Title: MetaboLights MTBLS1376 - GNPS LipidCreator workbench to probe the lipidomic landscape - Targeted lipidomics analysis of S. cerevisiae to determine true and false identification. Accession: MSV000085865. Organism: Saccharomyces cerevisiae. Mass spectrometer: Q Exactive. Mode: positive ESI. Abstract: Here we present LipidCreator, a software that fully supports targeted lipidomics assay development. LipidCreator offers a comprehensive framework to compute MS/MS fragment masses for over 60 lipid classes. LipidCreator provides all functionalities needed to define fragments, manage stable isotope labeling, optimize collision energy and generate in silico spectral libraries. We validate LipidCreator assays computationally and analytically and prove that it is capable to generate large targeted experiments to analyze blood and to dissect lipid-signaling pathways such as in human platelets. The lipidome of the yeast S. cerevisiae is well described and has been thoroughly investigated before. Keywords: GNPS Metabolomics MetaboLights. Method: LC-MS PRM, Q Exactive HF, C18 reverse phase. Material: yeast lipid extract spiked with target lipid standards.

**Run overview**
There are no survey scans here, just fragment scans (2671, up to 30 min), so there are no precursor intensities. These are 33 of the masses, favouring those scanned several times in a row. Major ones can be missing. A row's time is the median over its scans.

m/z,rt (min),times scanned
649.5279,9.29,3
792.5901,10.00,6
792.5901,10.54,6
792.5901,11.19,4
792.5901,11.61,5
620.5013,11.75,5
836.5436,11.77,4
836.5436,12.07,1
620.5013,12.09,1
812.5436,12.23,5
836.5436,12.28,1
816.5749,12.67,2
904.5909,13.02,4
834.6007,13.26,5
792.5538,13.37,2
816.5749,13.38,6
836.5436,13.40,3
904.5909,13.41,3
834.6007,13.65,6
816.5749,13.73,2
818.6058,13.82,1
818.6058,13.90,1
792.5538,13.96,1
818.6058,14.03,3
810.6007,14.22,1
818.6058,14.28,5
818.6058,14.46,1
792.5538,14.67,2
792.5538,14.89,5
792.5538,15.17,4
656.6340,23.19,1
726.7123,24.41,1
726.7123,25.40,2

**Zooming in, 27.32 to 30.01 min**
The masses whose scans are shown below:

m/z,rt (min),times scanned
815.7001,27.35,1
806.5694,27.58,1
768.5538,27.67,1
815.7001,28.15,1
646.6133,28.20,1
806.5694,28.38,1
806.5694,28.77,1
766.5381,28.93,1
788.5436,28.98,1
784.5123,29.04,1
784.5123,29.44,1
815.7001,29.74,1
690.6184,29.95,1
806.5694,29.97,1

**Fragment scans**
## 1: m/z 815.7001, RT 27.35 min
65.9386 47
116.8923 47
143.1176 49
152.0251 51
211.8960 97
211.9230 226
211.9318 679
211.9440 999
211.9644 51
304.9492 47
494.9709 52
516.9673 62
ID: Tentative composition C47H96N2O6P+. Much of the strong signal is not assigned to this ion.

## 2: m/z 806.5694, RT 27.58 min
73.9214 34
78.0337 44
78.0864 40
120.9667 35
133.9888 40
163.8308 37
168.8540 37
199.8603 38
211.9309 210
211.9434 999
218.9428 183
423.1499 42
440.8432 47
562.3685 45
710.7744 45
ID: Tentative composition C46H81NO8P+. Much of the strong signal is not assigned to this ion.

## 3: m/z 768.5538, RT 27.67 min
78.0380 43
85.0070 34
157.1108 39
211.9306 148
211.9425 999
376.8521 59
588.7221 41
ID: Tentative composition C43H79NO8P+. Much of the strong signal is not assigned to this ion.

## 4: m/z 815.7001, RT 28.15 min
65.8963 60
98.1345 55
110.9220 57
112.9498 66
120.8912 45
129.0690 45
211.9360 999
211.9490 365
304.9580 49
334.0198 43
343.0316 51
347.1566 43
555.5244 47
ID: Tentative composition C47H96N2O6P+. Much of the strong signal is not assigned to this ion.

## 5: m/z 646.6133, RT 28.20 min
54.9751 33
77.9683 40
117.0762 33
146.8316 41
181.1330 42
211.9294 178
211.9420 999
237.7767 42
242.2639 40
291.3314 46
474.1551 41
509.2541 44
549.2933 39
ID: Likely inorganic or metal-containing ion. Confidence 0.65.

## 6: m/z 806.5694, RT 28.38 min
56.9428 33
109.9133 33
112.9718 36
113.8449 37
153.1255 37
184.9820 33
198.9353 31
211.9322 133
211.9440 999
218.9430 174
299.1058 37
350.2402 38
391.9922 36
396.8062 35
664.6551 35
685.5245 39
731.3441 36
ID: Tentative composition C46H81NO8P+. Much of the strong signal is not assigned to this ion.

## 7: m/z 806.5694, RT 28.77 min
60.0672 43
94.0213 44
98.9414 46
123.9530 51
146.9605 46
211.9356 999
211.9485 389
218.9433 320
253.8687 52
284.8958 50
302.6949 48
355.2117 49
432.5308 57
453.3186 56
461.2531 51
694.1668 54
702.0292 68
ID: Tentative composition C46H81NO8P+. Much of the strong signal is not assigned to this ion.

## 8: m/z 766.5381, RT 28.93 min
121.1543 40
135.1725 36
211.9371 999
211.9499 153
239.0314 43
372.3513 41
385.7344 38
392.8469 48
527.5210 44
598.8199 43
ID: Tentative composition C43H77NO8P+. Much of the strong signal is not assigned to this ion.

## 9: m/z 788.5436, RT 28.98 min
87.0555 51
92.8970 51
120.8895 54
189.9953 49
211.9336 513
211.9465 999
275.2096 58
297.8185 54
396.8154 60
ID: Tentative composition C42H79NO10P+. Much of the strong signal is not assigned to this ion.

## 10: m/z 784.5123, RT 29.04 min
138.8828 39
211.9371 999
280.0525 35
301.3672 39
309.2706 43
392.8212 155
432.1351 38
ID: Tentative composition C42H75NO10P+.

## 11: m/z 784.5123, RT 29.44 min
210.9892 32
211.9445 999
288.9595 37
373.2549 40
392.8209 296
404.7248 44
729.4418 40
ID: Tentative composition C42H75NO10P+. Much of the strong signal is not assigned to this ion.

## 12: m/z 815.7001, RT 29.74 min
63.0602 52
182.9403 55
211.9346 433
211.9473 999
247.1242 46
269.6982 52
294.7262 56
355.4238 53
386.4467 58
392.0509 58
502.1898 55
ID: Tentative composition C47H96N2O6P+. Much of the strong signal is not assigned to this ion.

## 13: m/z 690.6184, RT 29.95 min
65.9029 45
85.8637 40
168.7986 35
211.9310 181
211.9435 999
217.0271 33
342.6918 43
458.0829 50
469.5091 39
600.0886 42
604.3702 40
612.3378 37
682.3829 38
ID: Likely inorganic or metal-containing ion. Confidence 0.65.

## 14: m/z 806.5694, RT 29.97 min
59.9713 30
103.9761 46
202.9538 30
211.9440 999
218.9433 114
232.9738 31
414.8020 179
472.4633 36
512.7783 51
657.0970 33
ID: Tentative composition C46H81NO8P+. Much of the strong signal is not assigned to this ion.

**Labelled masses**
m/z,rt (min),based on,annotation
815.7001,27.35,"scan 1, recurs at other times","tentatively C47H96N2O6P+ (the spectrum may be mixed) (perhaps background, or a peak's tail)"
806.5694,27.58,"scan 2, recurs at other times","tentatively C46H81NO8P+ (the spectrum may be mixed) (perhaps background, or a peak's tail)"
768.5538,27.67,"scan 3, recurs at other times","tentatively C43H79NO8P+ (the spectrum may be mixed) (perhaps background, or a peak's tail)"
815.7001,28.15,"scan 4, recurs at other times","tentatively C47H96N2O6P+ (the spectrum may be mixed) (perhaps background, or a peak's tail)"
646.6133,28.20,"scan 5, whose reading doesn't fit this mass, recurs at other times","unassigned (perhaps background, or a peak's tail)"
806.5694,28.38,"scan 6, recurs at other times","tentatively C46H81NO8P+ (the spectrum may be mixed) (perhaps background, or a peak's tail)"
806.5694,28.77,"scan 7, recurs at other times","tentatively C46H81NO8P+ (the spectrum may be mixed) (perhaps background, or a peak's tail)"
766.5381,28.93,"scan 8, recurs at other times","tentatively C43H77NO8P+ (the spectrum may be mixed) (perhaps background, or a peak's tail)"
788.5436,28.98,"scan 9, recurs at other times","tentatively C42H79NO10P+ (the spectrum may be mixed) (perhaps background, or a peak's tail)"
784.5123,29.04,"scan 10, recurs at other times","tentatively C42H75NO10P+ (perhaps background, or a peak's tail)"
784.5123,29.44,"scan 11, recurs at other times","tentatively C42H75NO10P+ (the spectrum may be mixed) (perhaps background, or a peak's tail)"
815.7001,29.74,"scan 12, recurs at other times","tentatively C47H96N2O6P+ (the spectrum may be mixed) (perhaps background, or a peak's tail)"
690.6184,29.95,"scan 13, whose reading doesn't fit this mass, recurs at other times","unassigned (perhaps background, or a peak's tail)"
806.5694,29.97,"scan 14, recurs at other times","tentatively C46H81NO8P+ (the spectrum may be mixed) (perhaps background, or a peak's tail)"